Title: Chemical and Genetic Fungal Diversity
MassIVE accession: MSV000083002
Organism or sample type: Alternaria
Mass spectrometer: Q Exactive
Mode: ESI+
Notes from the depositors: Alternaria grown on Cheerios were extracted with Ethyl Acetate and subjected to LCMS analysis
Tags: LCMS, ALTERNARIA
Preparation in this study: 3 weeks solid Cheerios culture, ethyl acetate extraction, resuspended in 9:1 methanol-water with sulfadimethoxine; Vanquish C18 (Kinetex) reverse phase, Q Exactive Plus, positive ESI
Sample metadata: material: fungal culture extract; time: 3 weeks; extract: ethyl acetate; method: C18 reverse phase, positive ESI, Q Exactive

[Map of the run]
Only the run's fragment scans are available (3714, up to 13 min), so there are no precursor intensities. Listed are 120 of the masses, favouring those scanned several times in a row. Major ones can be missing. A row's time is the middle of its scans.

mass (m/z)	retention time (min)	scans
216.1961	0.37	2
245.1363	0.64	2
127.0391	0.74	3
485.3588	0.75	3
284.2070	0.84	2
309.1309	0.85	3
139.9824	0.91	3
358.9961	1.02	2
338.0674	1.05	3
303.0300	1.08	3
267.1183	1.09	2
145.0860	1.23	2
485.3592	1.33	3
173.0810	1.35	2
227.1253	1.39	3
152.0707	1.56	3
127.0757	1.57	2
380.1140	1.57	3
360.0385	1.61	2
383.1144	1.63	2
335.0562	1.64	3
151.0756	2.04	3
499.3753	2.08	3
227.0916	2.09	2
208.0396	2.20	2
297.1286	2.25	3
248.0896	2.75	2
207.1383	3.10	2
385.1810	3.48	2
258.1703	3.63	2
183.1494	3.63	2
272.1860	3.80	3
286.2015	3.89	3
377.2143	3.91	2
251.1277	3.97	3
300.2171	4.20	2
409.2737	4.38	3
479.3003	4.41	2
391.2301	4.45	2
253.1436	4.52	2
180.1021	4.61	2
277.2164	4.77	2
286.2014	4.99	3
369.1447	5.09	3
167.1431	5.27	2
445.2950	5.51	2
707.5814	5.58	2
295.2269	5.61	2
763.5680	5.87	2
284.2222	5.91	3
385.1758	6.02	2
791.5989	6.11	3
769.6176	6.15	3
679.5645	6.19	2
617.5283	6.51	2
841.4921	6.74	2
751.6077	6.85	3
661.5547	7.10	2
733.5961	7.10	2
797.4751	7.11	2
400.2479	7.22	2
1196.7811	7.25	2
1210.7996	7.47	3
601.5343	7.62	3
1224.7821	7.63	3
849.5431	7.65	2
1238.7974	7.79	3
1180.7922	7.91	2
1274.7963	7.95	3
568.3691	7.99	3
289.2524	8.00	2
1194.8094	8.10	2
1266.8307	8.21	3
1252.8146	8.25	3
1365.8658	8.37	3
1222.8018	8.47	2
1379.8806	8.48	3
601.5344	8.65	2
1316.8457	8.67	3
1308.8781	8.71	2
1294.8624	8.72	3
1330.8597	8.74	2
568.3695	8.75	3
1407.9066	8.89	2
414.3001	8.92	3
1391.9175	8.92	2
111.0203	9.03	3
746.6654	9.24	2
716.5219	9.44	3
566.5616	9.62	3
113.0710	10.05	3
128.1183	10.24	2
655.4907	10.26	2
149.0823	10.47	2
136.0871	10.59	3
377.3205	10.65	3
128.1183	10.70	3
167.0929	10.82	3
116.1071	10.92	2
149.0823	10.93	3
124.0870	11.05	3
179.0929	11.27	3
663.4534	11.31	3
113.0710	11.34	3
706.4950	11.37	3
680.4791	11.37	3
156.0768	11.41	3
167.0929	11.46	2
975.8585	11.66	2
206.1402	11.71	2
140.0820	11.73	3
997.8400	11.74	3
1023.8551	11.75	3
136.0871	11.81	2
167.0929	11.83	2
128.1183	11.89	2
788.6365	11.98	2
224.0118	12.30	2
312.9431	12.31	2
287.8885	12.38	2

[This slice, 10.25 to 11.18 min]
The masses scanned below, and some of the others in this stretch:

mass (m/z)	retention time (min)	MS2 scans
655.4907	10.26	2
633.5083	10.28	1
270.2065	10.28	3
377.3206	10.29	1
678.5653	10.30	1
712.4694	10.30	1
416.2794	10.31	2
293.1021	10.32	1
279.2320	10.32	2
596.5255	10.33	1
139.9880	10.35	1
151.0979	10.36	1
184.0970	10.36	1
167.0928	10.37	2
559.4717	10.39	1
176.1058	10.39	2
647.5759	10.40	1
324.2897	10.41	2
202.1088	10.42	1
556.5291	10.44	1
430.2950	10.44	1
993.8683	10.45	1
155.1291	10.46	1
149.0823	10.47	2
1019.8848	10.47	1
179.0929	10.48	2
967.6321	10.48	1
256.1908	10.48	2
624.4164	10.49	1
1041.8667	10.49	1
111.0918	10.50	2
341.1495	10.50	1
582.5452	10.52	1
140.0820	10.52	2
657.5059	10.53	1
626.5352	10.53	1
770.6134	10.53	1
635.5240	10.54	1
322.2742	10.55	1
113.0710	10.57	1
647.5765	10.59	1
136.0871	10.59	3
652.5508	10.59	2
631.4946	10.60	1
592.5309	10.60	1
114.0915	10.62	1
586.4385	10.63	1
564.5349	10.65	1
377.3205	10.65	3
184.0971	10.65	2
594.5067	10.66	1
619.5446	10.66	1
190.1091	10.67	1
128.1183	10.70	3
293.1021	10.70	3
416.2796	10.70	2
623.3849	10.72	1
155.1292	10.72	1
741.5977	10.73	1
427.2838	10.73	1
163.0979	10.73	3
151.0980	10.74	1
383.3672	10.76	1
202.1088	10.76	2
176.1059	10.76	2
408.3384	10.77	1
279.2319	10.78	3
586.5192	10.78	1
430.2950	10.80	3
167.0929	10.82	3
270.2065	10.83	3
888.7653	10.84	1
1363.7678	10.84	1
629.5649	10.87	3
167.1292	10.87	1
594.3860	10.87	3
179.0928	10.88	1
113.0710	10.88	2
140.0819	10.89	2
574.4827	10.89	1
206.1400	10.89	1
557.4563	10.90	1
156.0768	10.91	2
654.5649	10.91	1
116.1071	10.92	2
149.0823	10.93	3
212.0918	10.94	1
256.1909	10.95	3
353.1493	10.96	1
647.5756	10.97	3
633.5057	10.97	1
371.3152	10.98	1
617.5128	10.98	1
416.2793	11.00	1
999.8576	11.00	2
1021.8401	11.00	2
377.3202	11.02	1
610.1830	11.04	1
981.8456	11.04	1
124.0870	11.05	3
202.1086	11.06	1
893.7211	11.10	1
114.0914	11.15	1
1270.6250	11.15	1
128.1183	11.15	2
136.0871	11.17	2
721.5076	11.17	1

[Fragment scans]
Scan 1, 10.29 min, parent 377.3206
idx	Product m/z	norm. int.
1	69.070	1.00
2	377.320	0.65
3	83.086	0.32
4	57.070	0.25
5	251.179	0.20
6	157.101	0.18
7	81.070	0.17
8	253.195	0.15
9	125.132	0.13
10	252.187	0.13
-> Ion formula C28H41+; adduct and structure open. Class: Steroids and steroid derivatives.
Annotated peaks: m/z 57.070 C4H9+ | m/z 69.070 C5H9+ | m/z 81.070 C6H9+ | m/z 83.086 C6H11+ | m/z 125.132 C9H17+ | m/z 157.101 C12H13+ | m/z 251.179 C19H23+ (C9H18 lost) | m/z 252.187 C19H24+• | m/z 253.195 C19H25+ (C9H16 lost) | m/z 377.320 C28H41+ precursor

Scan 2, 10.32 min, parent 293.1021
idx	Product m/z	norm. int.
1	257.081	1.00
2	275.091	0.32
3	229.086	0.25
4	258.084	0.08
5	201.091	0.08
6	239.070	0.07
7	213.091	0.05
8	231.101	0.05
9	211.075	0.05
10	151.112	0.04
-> Level 3: C15H16O6 | [M+H]+ | Altenuene or isomer | COc1cc(O)c2c(c1)C1=CC(O)C(O)CC1(C)OC2=O. Class: Organoheterocyclic compounds > Benzopyrans.
Annotated peaks: m/z 201.091 C13H13O2+ (C2H4O4 lost) | m/z 211.075 C14H11O2+ | m/z 213.091 C14H13O2+ (CH4O4 lost) | m/z 229.086 C14H13O3+ (CH2O2 + H2O lost) | m/z 231.101 C14H15O3+ (CH2O3 lost) | m/z 239.070 C15H11O3+ (3 H2O lost) | m/z 257.081 C15H13O4+ (2 H2O lost) | m/z 275.091 C15H15O5+ (H2O lost)

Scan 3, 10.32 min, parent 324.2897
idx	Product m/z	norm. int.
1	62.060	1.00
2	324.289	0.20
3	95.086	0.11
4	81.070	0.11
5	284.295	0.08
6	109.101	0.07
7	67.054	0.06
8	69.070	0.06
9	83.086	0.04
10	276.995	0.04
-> [M+H]+ of NAE 18:2, C20H37NO2.
Annotated peaks: m/z 62.060 C2H8NO+ | m/z 67.054 C5H7+ | m/z 69.070 C5H9+ | m/z 81.070 C6H9+ | m/z 83.086 C6H11+ | m/z 95.086 C7H11+ | m/z 109.101 C8H13+ | m/z 324.289 C20H38NO2+ precursor

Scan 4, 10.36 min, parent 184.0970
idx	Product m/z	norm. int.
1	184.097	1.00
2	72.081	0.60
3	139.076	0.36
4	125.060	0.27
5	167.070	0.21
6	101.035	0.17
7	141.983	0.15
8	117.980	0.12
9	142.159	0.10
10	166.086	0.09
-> Ion formula C9H14NO3+; adduct and structure open.
Annotated peaks: m/z 72.081 C4H10N+ (C5H4O3 lost) | m/z 125.060 C7H9O2+ (C2H5NO lost) | m/z 139.076 C8H11O2+ (CH3NO lost) | m/z 166.086 C9H12NO2+ (H2O lost) | m/z 167.070 C9H11O3+ (NH3 lost) | m/z 184.097 C9H14NO3+ precursor

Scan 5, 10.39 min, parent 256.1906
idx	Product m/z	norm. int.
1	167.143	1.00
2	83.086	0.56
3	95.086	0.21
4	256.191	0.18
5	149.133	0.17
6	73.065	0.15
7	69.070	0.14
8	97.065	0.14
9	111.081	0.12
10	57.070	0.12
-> Ion formula C14H26NO3+; adduct and structure open.
Annotated peaks: m/z 57.070 C4H9+ (C10H17NO3 lost) | m/z 69.070 C5H9+ (C9H17NO3 lost) | m/z 73.065 C4H9O+ (C10H17NO2 lost) | m/z 83.086 C6H11+ (C8H15NO3 lost) | m/z 95.086 C7H11+ (C7H15NO3 lost) | m/z 97.065 C6H9O+ (C8H17NO2 lost) | m/z 111.081 C7H11O+ (C7H15NO2 lost) | m/z 149.133 C11H17+ (C3H9NO3 lost) | m/z 167.143 C11H19O+ (C3H7NO2 lost) | m/z 256.191 C14H26NO3+ precursor

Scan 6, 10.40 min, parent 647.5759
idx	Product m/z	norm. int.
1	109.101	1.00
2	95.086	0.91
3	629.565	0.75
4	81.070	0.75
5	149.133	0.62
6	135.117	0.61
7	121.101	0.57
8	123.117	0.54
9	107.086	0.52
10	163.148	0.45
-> Level 4: C45H75O2+.
Annotated peaks: m/z 81.070 C6H9+ | m/z 95.086 C7H11+ | m/z 107.086 C8H11+ | m/z 109.101 C8H13+ | m/z 149.133 C11H17+ | m/z 163.148 C12H19+ | m/z 629.565 C45H73O+ (H2O lost)

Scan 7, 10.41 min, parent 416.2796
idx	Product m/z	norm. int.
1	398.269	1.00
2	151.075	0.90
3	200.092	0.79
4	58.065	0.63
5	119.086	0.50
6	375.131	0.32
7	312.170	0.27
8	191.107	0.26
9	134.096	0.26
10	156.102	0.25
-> C25H38NO4+; most likely C25H37NO4 as [M+H]+. No structure assigned.
Structure candidates for C25H37NO4 [M+H]+, most likely first: CC1CC(C)C2C(C=CC(C3(C)OC3C)C2C(=O)C2=C(O)C(C(C)C)N(C)C2=O)C1, p=0.36 | not listed, p=0.64
Annotated peaks: m/z 58.065 C3H8N+ | m/z 119.086 C9H11+ | m/z 134.096 C9H12N+ | m/z 151.075 C9H11O2+ | m/z 156.102 C8H14NO2+ | m/z 191.107 C12H15O2+ | m/z 200.092 C9H14NO4+ | m/z 398.269 C25H36NO3+ (H2O lost)

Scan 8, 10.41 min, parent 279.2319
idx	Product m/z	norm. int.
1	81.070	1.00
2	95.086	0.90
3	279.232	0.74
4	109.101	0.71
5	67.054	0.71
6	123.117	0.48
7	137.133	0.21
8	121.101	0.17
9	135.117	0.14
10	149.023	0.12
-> Ion formula C18H31O2+; adduct and structure open. Class: Fatty Acyls.
Annotated peaks: m/z 67.054 C5H7+ | m/z 81.070 C6H9+ (C12H22O2 lost) | m/z 95.086 C7H11+ (C11H20O2 lost) | m/z 109.101 C8H13+ (C10H18O2 lost) | m/z 137.133 C10H17+ (C8H14O2 lost) | m/z 279.232 C18H31O2+ precursor

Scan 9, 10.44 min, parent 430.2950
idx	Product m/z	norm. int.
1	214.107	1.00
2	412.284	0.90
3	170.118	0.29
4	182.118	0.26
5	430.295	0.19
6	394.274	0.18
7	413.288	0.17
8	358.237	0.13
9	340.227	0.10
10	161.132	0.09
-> [M+H]+ of C26H39NO4; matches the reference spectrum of C12C(C)CC(C)CC1C=CC(C1(C)OC1C)C2C(=O)c1c(O)c(C(C)CC)n(C)c1O.
Annotated peaks: m/z 161.132 C12H17+ | m/z 170.118 C9H16NO2+ from *c1c(O)c(C(C)CC)n(C)c1O | m/z 182.118 C10H16NO2+ | m/z 214.107 C10H16NO4+ | m/z 340.227 C22H30NO2+ (C4H10O2 lost) | m/z 358.237 C22H32NO3+ from *C1C=CC2CC(C)CC(C)C2C1C(=O)c1c(O)c(C(C)CC)n(C)c1O | m/z 394.274 C26H36NO2+ (2 H2O lost) | m/z 412.284 C26H38NO3+ (H2O lost) | m/z 430.295 C26H40NO4+ precursor

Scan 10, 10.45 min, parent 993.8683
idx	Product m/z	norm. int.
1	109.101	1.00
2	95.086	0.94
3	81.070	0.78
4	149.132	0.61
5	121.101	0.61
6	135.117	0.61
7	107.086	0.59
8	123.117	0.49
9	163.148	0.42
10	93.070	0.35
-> Low-mass fragments fit 163.148 C12H19+, 149.132 C11H17+, 109.101 C8H13+, 107.086 C8H11+, 95.086 C7H11+, 93.070 C7H9+, 81.070 C6H9+. No confident formula. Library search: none.

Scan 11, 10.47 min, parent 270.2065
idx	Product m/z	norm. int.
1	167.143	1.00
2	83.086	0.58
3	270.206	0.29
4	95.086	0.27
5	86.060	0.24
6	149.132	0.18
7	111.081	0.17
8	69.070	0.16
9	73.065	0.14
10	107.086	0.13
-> Ion formula C15H28NO3+; adduct and structure open.
Annotated peaks: m/z 69.070 C5H9+ | m/z 73.065 C4H9O+ (C11H19NO2 lost) | m/z 83.086 C6H11+ (C9H17NO3 lost) | m/z 86.060 C4H8NO+ (C11H20O2 lost) | m/z 95.086 C7H11+ (C8H17NO3 lost) | m/z 107.086 C8H11+ (C7H17NO3 lost) | m/z 111.081 C7H11O+ (C8H17NO2 lost) | m/z 149.132 C11H17+ (C4H11NO3 lost) | m/z 167.143 C11H19O+ (C4H9NO2 lost) | m/z 270.206 C15H28NO3+ precursor

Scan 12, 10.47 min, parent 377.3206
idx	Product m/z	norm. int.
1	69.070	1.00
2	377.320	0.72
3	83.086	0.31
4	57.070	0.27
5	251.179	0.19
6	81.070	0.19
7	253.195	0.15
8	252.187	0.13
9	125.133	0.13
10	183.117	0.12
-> Ion formula C28H41+; adduct and structure open. Class: Steroids and steroid derivatives.
Annotated peaks: m/z 57.070 C4H9+ | m/z 69.070 C5H9+ | m/z 81.070 C6H9+ | m/z 83.086 C6H11+ | m/z 125.133 C9H17+ | m/z 183.117 C14H15+ (C14H26 lost) | m/z 251.179 C19H23+ (C9H18 lost) | m/z 252.187 C19H24+• | m/z 253.195 C19H25+ (C9H16 lost) | m/z 377.320 C28H41+ precursor

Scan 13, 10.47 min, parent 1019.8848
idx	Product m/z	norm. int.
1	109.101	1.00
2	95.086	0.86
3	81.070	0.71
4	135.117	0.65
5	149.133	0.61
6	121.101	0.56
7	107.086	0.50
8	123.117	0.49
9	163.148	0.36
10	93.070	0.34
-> Low-mass fragments fit 163.148 C12H19+, 149.133 C11H17+, 109.101 C8H13+, 107.086 C8H11+, 95.086 C7H11+, 93.070 C7H9+, 81.070 C6H9+. No confident formula. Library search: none.

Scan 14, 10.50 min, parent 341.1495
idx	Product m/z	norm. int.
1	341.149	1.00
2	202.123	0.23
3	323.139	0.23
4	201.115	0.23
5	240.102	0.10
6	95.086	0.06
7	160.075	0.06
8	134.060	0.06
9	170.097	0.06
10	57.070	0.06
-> C19H21N2O4+; most likely C19H20N2O4 as [M+H]+. No structure assigned.
Structure candidates for C19H20N2O4 [M+H]+, most likely first: CC(=O)C1=C(O)C2C3C(=O)c4c(N)cccc4CC3C(C)(C)N2C1=O (in silico), p=0.22 | not listed, p=0.78
Annotated peaks: m/z 57.070 C4H9+ | m/z 95.086 C7H11+ | m/z 134.060 C8H8NO+ | m/z 160.075 C10H10NO+ (C9H11NO3 lost) | m/z 170.097 C12H12N+ (C7H9NO4 lost) | m/z 201.115 C13H15NO+• | m/z 202.123 C13H16NO+ (C6H5NO3 lost) | m/z 240.102 C15H14NO2+ (C4H7NO2 lost) | m/z 323.139 C19H19N2O3+ (H2O lost) | m/z 341.149 C19H21N2O4+ precursor

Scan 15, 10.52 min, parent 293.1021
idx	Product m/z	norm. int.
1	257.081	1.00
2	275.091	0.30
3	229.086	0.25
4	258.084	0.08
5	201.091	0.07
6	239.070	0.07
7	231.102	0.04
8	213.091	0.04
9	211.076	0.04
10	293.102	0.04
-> Altenuene, C15H16O6, [M+H]+, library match (level 2). SMILES COc1cc(O)c2c(c1)C1=CC(O)C(O)CC1(C)OC2=O.
Annotated peaks: m/z 201.091 C13H13O2+ (C2H4O4 lost) | m/z 211.076 C14H11O2+ | m/z 213.091 C14H13O2+ (CH4O4 lost) | m/z 229.086 C14H13O3+ (CH2O2 + H2O lost) | m/z 231.102 C14H15O3+ (CH2O3 lost) | m/z 239.070 C15H11O3+ (3 H2O lost) | m/z 257.081 C15H13O4+ (2 H2O lost) | m/z 275.091 C15H15O5+ (H2O lost) | m/z 293.102 C15H17O6+ precursor

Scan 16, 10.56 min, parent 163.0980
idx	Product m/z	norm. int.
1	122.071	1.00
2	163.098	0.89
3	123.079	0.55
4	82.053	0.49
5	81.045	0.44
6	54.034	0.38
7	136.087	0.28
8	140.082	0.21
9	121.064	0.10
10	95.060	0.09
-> Ion formula C8H11N4+; adduct and structure open.
Annotated peaks: m/z 54.034 C3H4N+ (C5H7N3 lost) | m/z 81.045 C4H5N2+ (C4H6N2 lost) | m/z 95.060 C5H7N2+ (C3H4N2 lost) | m/z 121.064 C6H7N3+• | m/z 122.071 C6H8N3+ (C2H3N lost) | m/z 123.079 C6H9N3+• | m/z 136.087 C7H10N3+ (HCN lost) | m/z 163.098 C8H11N4+ precursor

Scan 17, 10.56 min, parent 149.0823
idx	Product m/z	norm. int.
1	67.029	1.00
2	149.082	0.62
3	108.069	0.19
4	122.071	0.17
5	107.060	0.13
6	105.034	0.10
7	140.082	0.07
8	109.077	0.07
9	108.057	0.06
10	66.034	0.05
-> Ion formula C7H9N4+; adduct and structure open.
Annotated peaks: m/z 66.034 C4H4N+ (C3H5N3 lost) | m/z 67.029 C3H3N2+ (C4H6N2 lost) | m/z 107.060 C6H7N2+ (CH2N2 lost) | m/z 108.069 C6H8N2+• | m/z 109.077 C6H9N2+ (CN2 lost) | m/z 122.071 C6H8N3+ (HCN lost) | m/z 149.082 C7H9N4+ precursor

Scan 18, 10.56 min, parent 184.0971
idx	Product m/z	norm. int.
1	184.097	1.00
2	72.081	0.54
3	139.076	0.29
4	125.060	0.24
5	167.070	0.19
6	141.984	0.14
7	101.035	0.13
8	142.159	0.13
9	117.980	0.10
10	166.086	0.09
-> Ion formula C9H14NO3+; adduct and structure open.
Annotated peaks: m/z 72.081 C4H10N+ (C5H4O3 lost) | m/z 125.060 C7H9O2+ (C2H5NO lost) | m/z 139.076 C8H11O2+ (CH3NO lost) | m/z 166.086 C9H12NO2+ (H2O lost) | m/z 167.070 C9H11O3+ (NH3 lost) | m/z 184.097 C9H14NO3+ precursor

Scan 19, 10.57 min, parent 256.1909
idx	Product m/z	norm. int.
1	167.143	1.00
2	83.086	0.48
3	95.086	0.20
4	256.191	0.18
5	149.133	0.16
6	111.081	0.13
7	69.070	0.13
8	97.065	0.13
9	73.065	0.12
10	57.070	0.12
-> Ion formula C14H26NO3+; adduct and structure open.
Annotated peaks: m/z 57.070 C4H9+ (C10H17NO3 lost) | m/z 69.070 C5H9+ (C9H17NO3 lost) | m/z 73.065 C4H9O+ (C10H17NO2 lost) | m/z 83.086 C6H11+ (C8H15NO3 lost) | m/z 95.086 C7H11+ (C7H15NO3 lost) | m/z 97.065 C6H9O+ (C8H17NO2 lost) | m/z 111.081 C7H11O+ (C7H15NO2 lost) | m/z 149.133 C11H17+ (C3H9NO3 lost) | m/z 167.143 C11H19O+ (C3H7NO2 lost) | m/z 256.191 C14H26NO3+ precursor

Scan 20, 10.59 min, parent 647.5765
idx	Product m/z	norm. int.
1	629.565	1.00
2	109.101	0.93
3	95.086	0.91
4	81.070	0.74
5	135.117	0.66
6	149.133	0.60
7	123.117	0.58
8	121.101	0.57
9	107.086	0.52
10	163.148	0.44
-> Level 4: C45H75O2+.
Annotated peaks: m/z 81.070 C6H9+ | m/z 95.086 C7H11+ | m/z 107.086 C8H11+ | m/z 109.101 C8H13+ | m/z 149.133 C11H17+ | m/z 163.148 C12H19+ | m/z 629.565 C45H73O+ (H2O lost)

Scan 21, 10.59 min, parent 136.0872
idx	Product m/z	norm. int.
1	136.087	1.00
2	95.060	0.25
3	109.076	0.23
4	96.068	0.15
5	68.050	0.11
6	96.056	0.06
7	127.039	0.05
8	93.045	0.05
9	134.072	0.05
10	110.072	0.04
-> Ion formula C7H10N3+; adduct and structure open.
Annotated peaks: m/z 68.050 C4H6N+ (C3H4N2 lost) | m/z 93.045 C5H5N2+ (C2H5N lost) | m/z 95.060 C5H7N2+ (C2H3N lost) | m/z 96.056 C4H6N3+ (C3H4 lost) | m/z 109.076 C6H9N2+ (HCN lost) | m/z 110.072 C5H8N3+ (C2H2 lost) | m/z 136.087 C7H10N3+ precursor

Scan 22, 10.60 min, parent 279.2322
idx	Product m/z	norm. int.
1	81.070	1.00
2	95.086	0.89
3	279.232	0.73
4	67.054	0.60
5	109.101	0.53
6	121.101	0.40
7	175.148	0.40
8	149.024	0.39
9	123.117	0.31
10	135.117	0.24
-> Ion formula C18H31O2+; adduct and structure open. Class: Fatty Acyls.
Annotated peaks: m/z 67.054 C5H7+ | m/z 81.070 C6H9+ (C12H22O2 lost) | m/z 95.086 C7H11+ (C11H20O2 lost) | m/z 109.101 C8H13+ (C10H18O2 lost) | m/z 175.148 C13H19+ (C5H12O2 lost) | m/z 279.232 C18H31O2+ precursor

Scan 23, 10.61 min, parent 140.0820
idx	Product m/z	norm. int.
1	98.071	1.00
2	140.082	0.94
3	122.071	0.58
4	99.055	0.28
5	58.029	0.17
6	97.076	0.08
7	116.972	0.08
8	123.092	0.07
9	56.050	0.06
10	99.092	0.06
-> Ion formula C6H10N3O+; adduct and structure open.
Annotated peaks: m/z 56.050 C3H6N+ (C3H4N2O lost) | m/z 58.029 C2H4NO+ (C4H6N2 lost) | m/z 97.076 C5H9N2+ (HNCO lost) | m/z 98.071 C4H8N3+ (C2H2O lost) | m/z 99.055 C4H7N2O+ (C2H3N lost) | m/z 122.071 C6H8N3+ (H2O lost) | m/z 140.082 C6H10N3O+ precursor

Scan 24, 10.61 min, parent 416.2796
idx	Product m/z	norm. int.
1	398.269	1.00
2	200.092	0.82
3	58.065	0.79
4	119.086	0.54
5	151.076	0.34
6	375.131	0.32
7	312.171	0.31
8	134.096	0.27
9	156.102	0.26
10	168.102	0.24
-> C25H38NO4+; most likely C25H37NO4 as [M+H]+. No structure assigned.
Structure candidates for C25H37NO4 [M+H]+, most likely first: CC1CC(C)C2C(C=CC(C3(C)OC3C)C2C(=O)C2=C(O)C(C(C)C)N(C)C2=O)C1, p=0.27 | not listed, p=0.73
Annotated peaks: m/z 58.065 C3H8N+ | m/z 119.086 C9H11+ | m/z 134.096 C9H12N+ | m/z 151.076 C9H11O2+ | m/z 156.102 C8H14NO2+ | m/z 168.102 C9H14NO2+ | m/z 200.092 C9H14NO4+ | m/z 312.171 C20H24O3+• | m/z 398.269 C25H36NO3+ (H2O lost)

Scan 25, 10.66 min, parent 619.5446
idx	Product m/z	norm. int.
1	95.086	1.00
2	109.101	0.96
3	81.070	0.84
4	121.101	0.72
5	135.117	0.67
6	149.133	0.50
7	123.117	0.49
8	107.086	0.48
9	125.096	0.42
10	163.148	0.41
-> Formula candidates: C43H71O2+, score 0.89. If C43H71O2+: peaks explained: 163.148 C12H19+, 149.133 C11H17+, 125.096 C8H13O+, 109.101 C8H13+, 107.086 C8H11+, 95.086 C7H11+, 81.070 C6H9+. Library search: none.

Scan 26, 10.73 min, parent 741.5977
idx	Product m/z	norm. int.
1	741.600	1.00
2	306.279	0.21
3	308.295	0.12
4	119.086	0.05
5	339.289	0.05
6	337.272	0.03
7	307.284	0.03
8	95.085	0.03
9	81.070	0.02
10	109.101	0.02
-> Low-mass fragments fit 119.086 C9H11+, 109.101 C8H13+, 95.085 C7H11+, 81.070 C6H9+. No confident formula. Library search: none.

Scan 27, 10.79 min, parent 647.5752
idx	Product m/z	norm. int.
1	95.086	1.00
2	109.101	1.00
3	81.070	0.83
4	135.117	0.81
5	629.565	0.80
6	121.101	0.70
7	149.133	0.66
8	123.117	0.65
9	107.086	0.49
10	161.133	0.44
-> Best ion formula, uncertain: C40H75N2O4+. Another ion of the same compound would help confirm this.
Annotated peaks: m/z 81.070 C6H9+ | m/z 95.086 C7H11+ | m/z 107.086 C8H11+ | m/z 109.101 C8H13+ | m/z 149.133 C11H17+ | m/z 161.133 C12H17+

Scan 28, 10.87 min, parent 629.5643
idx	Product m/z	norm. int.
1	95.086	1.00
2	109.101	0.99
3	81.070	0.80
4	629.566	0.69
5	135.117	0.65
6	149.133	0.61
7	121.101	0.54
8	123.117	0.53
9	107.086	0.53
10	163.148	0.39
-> Formula candidates: C45H73O+, score 0.85. If right, neutral C45H72O, [M+H]+. If C45H73O+: peaks explained: 163.148 C12H19+, 149.133 C11H17+, 109.101 C8H13+, 107.086 C8H11+, 95.086 C7H11+, 81.070 C6H9+. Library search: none.

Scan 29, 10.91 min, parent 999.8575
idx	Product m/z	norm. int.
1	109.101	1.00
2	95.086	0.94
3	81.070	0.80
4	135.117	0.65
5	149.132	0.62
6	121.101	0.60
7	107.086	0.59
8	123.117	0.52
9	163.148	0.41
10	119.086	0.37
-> Low-mass fragments fit 163.148 C12H19+, 149.132 C11H17+, 119.086 C9H11+, 109.101 C8H13+, 107.086 C8H11+, 95.086 C7H11+, 81.070 C6H9+. No confident formula. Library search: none.

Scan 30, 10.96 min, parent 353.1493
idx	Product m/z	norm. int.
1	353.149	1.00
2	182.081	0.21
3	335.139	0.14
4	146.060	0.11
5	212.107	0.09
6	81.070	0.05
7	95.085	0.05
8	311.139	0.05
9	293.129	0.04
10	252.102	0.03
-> C20H21N2O4+; most likely C20H20N2O4 as [M+H]+. No structure assigned.
Annotated peaks: m/z 81.070 C6H9+ | m/z 95.085 C7H11+ | m/z 146.060 C9H8NO+ | m/z 182.081 C9H12NO3+ (C11H9NO lost) | m/z 212.107 C14H14NO+ (C6H7NO3 lost) | m/z 252.102 C16H14NO2+ (C4H7NO2 lost) | m/z 293.129 C18H17N2O2+ (C2H4O2 lost) | m/z 311.139 C18H19N2O3+ (C2H2O lost) | m/z 335.139 C20H19N2O3+ (H2O lost) | m/z 353.149 C20H21N2O4+ precursor

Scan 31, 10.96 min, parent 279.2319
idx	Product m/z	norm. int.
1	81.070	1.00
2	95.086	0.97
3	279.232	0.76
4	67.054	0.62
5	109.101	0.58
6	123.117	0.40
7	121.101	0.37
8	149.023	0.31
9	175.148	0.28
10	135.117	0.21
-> Ion formula C18H31O2+; adduct and structure open. Class: Fatty Acyls.
Annotated peaks: m/z 67.054 C5H7+ | m/z 81.070 C6H9+ (C12H22O2 lost) | m/z 95.086 C7H11+ (C11H20O2 lost) | m/z 109.101 C8H13+ (C10H18O2 lost) | m/z 175.148 C13H19+ (C5H12O2 lost) | m/z 279.232 C18H31O2+ precursor

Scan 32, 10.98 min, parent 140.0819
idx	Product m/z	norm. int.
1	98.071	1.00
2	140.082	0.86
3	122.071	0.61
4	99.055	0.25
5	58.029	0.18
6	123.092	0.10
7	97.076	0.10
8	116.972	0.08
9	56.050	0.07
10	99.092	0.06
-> Ion formula C6H10N3O+; adduct and structure open.
Annotated peaks: m/z 56.050 C3H6N+ (C3H4N2O lost) | m/z 58.029 C2H4NO+ (C4H6N2 lost) | m/z 97.076 C5H9N2+ (HNCO lost) | m/z 98.071 C4H8N3+ (C2H2O lost) | m/z 99.055 C4H7N2O+ (C2H3N lost) | m/z 122.071 C6H8N3+ (H2O lost) | m/z 140.082 C6H10N3O+ precursor

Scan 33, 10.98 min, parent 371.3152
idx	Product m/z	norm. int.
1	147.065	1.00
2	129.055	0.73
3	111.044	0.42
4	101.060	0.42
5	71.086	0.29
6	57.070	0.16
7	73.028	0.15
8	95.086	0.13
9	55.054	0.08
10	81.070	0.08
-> [M+H]+ of C22H42O4. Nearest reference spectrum Di(2-ethylhexyl) adipate, CCCCC(CC)COC(=O)CCCCC(=O)OCC(CC)CCCC; the fit is partial, so an isomer is as likely. Compound class: Lipids and lipid-like molecules / Fatty Acyls.
Annotated peaks: m/z 55.054 C4H7+ | m/z 57.070 C4H9+ | m/z 71.086 C5H11+ | m/z 101.060 C5H9O2+ | m/z 111.044 C6H7O2+ | m/z 129.055 C6H9O3+ | m/z 147.065 C6H11O4+

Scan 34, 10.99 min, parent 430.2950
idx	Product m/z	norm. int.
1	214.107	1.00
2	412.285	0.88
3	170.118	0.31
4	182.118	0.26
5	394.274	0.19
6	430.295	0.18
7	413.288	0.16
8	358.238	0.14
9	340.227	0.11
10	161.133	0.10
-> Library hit: CCC(C)c1c(O)c(C(=O)C2C3C(C)CC(C)CC3C=CC2C2(C)OC2C)c(O)n1C; C26H39NO4; [M+H]+. Isomers are not excluded.
Annotated peaks: m/z 161.133 C12H17+ | m/z 170.118 C9H16NO2+ from *c1c(O)c(C(C)CC)n(C)c1O | m/z 182.118 C10H16NO2+ | m/z 214.107 C10H16NO4+ | m/z 340.227 C22H30NO2+ (C4H10O2 lost) | m/z 358.238 C22H32NO3+ from *C1C=CC2CC(C)CC(C)C2C1C(=O)c1c(O)c(C(C)CC)n(C)c1O | m/z 394.274 C26H36NO2+ (2 H2O lost) | m/z 412.285 C26H38NO3+ (H2O lost) | m/z 430.295 C26H40NO4+ precursor

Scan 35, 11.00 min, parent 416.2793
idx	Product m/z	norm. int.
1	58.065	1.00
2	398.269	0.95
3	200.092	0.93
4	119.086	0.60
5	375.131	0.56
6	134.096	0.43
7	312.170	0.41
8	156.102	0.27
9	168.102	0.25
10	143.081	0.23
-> C25H38NO4+; most likely C25H37NO4 as [M+H]+. No structure assigned.
Structure candidates for C25H37NO4 [M+H]+, most likely first: CC1CC(C)C2C(C=CC(C3(C)OC3C)C2C(=O)C2=C(O)C(C(C)C)N(C)C2=O)C1, p=0.27 | not listed, p=0.73
Annotated peaks: m/z 58.065 C3H8N+ | m/z 119.086 C9H11+ | m/z 134.096 C9H12N+ | m/z 156.102 C8H14NO2+ | m/z 168.102 C9H14NO2+ | m/z 200.092 C9H14NO4+ | m/z 398.269 C25H36NO3+ (H2O lost)

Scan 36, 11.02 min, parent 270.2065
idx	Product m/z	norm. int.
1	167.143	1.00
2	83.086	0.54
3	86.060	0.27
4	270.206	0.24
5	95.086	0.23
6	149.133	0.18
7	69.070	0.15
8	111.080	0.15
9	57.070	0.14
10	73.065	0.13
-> Ion formula C15H28NO3+; adduct and structure open.
Annotated peaks: m/z 57.070 C4H9+ | m/z 69.070 C5H9+ | m/z 73.065 C4H9O+ (C11H19NO2 lost) | m/z 83.086 C6H11+ (C9H17NO3 lost) | m/z 86.060 C4H8NO+ (C11H20O2 lost) | m/z 95.086 C7H11+ (C8H17NO3 lost) | m/z 111.080 C7H11O+ (C8H17NO2 lost) | m/z 149.133 C11H17+ (C4H11NO3 lost) | m/z 167.143 C11H19O+ (C4H9NO2 lost) | m/z 270.206 C15H28NO3+ precursor

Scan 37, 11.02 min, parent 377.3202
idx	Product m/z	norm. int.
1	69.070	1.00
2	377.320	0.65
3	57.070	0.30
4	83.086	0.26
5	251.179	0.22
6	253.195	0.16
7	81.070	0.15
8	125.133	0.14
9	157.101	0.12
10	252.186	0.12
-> Ion formula C28H41+; adduct and structure open. Class: Steroids and steroid derivatives.
Annotated peaks: m/z 57.070 C4H9+ | m/z 69.070 C5H9+ | m/z 81.070 C6H9+ | m/z 83.086 C6H11+ | m/z 125.133 C9H17+ | m/z 157.101 C12H13+ | m/z 251.179 C19H23+ (C9H18 lost) | m/z 253.195 C19H25+ (C9H16 lost) | m/z 377.320 C28H41+ precursor

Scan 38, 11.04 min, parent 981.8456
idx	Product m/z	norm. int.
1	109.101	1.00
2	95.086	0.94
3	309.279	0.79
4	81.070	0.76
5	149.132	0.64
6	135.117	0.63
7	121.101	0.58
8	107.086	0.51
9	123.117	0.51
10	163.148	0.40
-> Low-mass fragments fit 163.148 C12H19+, 149.132 C11H17+, 109.101 C8H13+, 107.086 C8H11+, 95.086 C7H11+, 81.070 C6H9+. No confident formula. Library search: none.

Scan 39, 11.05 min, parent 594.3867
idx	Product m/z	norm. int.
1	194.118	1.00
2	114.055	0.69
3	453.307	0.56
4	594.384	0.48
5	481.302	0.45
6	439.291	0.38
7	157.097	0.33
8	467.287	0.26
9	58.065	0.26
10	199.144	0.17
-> C30H52N5O7+; most likely C30H51N5O7 as [M+H]+. No structure assigned. Class: Peptidomimetics.
Structure candidates for C30H51N5O7 [M+H]+, most likely first: Destruxin B, CCC(C)C1N=C(O)C2CCCN2C(=O)C(CC(C)C)OC(=O)CCN=C(O)C(C)N(C)C(=O)C(C(C)C)N(C)C1=O, p=0.10 | Bursaphelocide-B, CCC(C)C1N=C(O)C2CCCN2C(=O)C(C(C)CC)OC(=O)CCN=C(O)C(C)N(C)C(=O)C(C(C)C)N(C)C1=O, p=0.05 | not listed, p=0.85
Annotated peaks: m/z 58.065 C3H8N+ | m/z 114.055 C5H8NO2+ | m/z 157.097 C7H13N2O2+ | m/z 194.118 C11H16NO2+ | m/z 199.144 C10H19N2O2+ | m/z 439.291 C22H39N4O5+ (C8H13NO2 lost) | m/z 453.307 C23H41N4O5+ (C7H11NO2 lost) | m/z 467.287 C23H39N4O6+ (C7H13NO lost) | m/z 481.302 C24H41N4O6+ (C6H11NO lost) | m/z 594.384 C30H52N5O7+ precursor

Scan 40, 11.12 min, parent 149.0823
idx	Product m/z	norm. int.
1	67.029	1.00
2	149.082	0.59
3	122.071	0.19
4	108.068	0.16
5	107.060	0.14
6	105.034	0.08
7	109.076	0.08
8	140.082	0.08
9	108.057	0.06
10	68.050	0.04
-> Ion formula C7H9N4+; adduct and structure open.
Annotated peaks: m/z 67.029 C3H3N2+ (C4H6N2 lost) | m/z 107.060 C6H7N2+ (CH2N2 lost) | m/z 108.057 C5H6N3+ (C2H3N lost) | m/z 108.068 C6H8N2+• | m/z 109.076 C6H9N2+ (CN2 lost) | m/z 122.071 C6H8N3+ (HCN lost) | m/z 149.082 C7H9N4+ precursor

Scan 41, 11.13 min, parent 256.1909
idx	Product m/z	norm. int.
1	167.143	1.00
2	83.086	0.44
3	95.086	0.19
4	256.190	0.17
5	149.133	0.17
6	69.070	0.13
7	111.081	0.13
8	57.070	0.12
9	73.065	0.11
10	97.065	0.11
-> Ion formula C14H26NO3+; adduct and structure open.
Annotated peaks: m/z 57.070 C4H9+ (C10H17NO3 lost) | m/z 69.070 C5H9+ (C9H17NO3 lost) | m/z 73.065 C4H9O+ (C10H17NO2 lost) | m/z 83.086 C6H11+ (C8H15NO3 lost) | m/z 95.086 C7H11+ (C7H15NO3 lost) | m/z 97.065 C6H9O+ (C8H17NO2 lost) | m/z 111.081 C7H11O+ (C7H15NO2 lost) | m/z 149.133 C11H17+ (C3H9NO3 lost) | m/z 167.143 C11H19O+ (C3H7NO2 lost) | m/z 256.190 C14H26NO3+ precursor

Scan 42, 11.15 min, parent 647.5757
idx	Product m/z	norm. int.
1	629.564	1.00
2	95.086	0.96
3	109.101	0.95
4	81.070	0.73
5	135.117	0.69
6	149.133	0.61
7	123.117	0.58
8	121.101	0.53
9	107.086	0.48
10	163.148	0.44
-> Formula only (level 4): ion C45H75O2+; adduct uncertain.
Annotated peaks: m/z 81.070 C6H9+ | m/z 95.086 C7H11+ | m/z 107.086 C8H11+ | m/z 109.101 C8H13+ | m/z 149.133 C11H17+ | m/z 163.148 C12H19+ | m/z 629.564 C45H73O+ (H2O lost)

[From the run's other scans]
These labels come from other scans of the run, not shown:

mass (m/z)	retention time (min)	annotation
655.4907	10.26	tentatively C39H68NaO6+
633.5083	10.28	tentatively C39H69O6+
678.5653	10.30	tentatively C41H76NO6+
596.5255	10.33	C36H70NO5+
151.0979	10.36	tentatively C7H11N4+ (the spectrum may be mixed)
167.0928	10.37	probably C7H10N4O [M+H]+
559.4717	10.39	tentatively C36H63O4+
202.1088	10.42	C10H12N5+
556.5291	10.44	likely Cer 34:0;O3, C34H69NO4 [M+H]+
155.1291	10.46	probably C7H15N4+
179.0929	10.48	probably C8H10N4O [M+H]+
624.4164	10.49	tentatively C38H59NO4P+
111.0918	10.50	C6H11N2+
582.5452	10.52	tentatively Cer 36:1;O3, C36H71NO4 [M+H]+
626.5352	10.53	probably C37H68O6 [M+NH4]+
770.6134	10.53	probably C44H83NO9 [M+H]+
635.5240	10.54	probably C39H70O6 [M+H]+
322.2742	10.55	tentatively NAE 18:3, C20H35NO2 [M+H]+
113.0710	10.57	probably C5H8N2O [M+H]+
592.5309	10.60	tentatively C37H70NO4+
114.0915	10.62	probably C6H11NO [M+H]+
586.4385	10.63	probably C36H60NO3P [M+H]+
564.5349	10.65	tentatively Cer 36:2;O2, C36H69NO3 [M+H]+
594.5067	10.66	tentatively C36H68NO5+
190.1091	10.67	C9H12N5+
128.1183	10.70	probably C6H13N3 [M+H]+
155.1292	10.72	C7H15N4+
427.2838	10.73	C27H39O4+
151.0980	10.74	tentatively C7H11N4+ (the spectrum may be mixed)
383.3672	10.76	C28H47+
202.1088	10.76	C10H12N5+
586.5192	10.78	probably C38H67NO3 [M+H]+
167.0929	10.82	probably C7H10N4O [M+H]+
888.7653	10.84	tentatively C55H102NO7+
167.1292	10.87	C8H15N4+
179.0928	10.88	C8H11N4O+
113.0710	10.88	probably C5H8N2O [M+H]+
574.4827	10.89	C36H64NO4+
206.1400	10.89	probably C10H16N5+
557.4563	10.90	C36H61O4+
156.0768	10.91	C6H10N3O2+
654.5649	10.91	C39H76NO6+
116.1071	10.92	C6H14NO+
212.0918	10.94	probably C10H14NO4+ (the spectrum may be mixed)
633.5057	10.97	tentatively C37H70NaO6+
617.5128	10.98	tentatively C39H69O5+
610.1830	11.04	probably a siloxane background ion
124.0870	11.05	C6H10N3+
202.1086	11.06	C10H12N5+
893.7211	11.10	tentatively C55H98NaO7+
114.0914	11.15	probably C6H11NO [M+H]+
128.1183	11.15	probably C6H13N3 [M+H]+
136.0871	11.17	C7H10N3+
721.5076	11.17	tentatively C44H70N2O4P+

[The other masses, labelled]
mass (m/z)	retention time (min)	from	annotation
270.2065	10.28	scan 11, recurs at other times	C15H28NO3+ (perhaps background, or a peak's tail)
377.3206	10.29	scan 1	C28H41+
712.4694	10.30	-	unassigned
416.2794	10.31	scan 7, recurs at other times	probably C25H37NO4 [M+H]+ (perhaps background, or a peak's tail)
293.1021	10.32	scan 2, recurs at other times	tentatively Altenuene or an isomer, C15H16O6 [M+H]+ (perhaps background, or a peak's tail)
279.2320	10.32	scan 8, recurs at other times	C18H31O2+ (perhaps background, or a peak's tail)
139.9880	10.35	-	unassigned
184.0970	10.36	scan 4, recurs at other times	C9H14NO3+ (perhaps background, or a peak's tail)
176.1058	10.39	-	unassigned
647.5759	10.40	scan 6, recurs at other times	C45H75O2+ (perhaps background, or a peak's tail)
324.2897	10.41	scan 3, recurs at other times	NAE 18:2, C20H37NO2 [M+H]+ (perhaps background, or a peak's tail)
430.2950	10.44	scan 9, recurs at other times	putatively CCC(C)c1c(O)c(C(=O)C2C3C(C)CC(C)CC3C=CC2C2(C)OC2C)c(O)n1C, C26H39NO4 [M+H]+ (perhaps background, or a peak's tail)
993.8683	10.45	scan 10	unassigned
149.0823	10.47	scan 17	C7H9N4+
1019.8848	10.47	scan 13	unassigned
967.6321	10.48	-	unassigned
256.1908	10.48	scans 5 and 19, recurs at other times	C14H26NO3+ (perhaps background, or a peak's tail)
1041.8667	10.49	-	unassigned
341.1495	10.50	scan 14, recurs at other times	probably C19H20N2O4 [M+H]+ (perhaps background, or a peak's tail)
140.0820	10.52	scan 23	C6H10N3O+
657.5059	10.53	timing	probably [M+Na]+ of the molecule that gives 635.5240 (C39H70O6)
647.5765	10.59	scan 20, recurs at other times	C45H75O2+ (perhaps background, or a peak's tail)
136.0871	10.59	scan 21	C7H10N3+
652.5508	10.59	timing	probably [M+NH4]+ of the molecule that gives 635.5240 (C39H70O6)
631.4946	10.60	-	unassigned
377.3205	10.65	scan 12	C28H41+
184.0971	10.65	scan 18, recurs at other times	C9H14NO3+ (perhaps background, or a peak's tail)
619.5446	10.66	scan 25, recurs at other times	unassigned (perhaps background, or a peak's tail)
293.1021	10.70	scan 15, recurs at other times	putatively Altenuene, C15H16O6 [M+H]+ (perhaps background, or a peak's tail)
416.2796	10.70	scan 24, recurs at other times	probably C25H37NO4 [M+H]+ (perhaps background, or a peak's tail)
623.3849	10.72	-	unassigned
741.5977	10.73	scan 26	unassigned
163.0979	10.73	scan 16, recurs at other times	C8H11N4+ (perhaps background, or a peak's tail)
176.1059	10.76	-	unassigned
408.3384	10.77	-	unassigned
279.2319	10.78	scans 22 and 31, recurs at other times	C18H31O2+ (perhaps background, or a peak's tail)
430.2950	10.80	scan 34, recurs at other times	putatively CCC(C)c1c(O)c(C(=O)C2C3C(C)CC(C)CC3C=CC2C2(C)OC2C)c(O)n1C, C26H39NO4 [M+H]+ (perhaps background, or a peak's tail)
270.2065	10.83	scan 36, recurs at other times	C15H28NO3+ (perhaps background, or a peak's tail)
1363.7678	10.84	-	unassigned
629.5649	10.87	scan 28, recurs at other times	unassigned (perhaps background, or a peak's tail)
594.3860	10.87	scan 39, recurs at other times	probably C30H51N5O7 [M+H]+ (perhaps background, or a peak's tail)
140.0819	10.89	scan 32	C6H10N3O+
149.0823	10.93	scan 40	C7H9N4+
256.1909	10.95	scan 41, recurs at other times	C14H26NO3+ (perhaps background, or a peak's tail)
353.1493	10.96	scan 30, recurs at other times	probably C20H20N2O4 [M+H]+ (perhaps background, or a peak's tail)
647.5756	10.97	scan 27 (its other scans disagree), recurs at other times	tentatively C40H75N2O4+ (perhaps background, or a peak's tail)
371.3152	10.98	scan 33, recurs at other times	tentatively Di(2-ethylhexyl) adipate or an isomer, C22H42O4 [M+H]+, usually a lab contaminant (perhaps background, or a peak's tail)
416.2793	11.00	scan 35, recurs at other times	probably C25H37NO4 [M+H]+ (perhaps background, or a peak's tail)
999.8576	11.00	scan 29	unassigned
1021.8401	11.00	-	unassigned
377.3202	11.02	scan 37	C28H41+
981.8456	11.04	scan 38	unassigned
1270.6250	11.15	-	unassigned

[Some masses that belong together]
- At 10.54 min, 3 masses probably come from one molecule, C39H70O6: 635.5240 [M+H]+, 657.5059 [M+Na]+ and 652.5508 [M+NH4]+.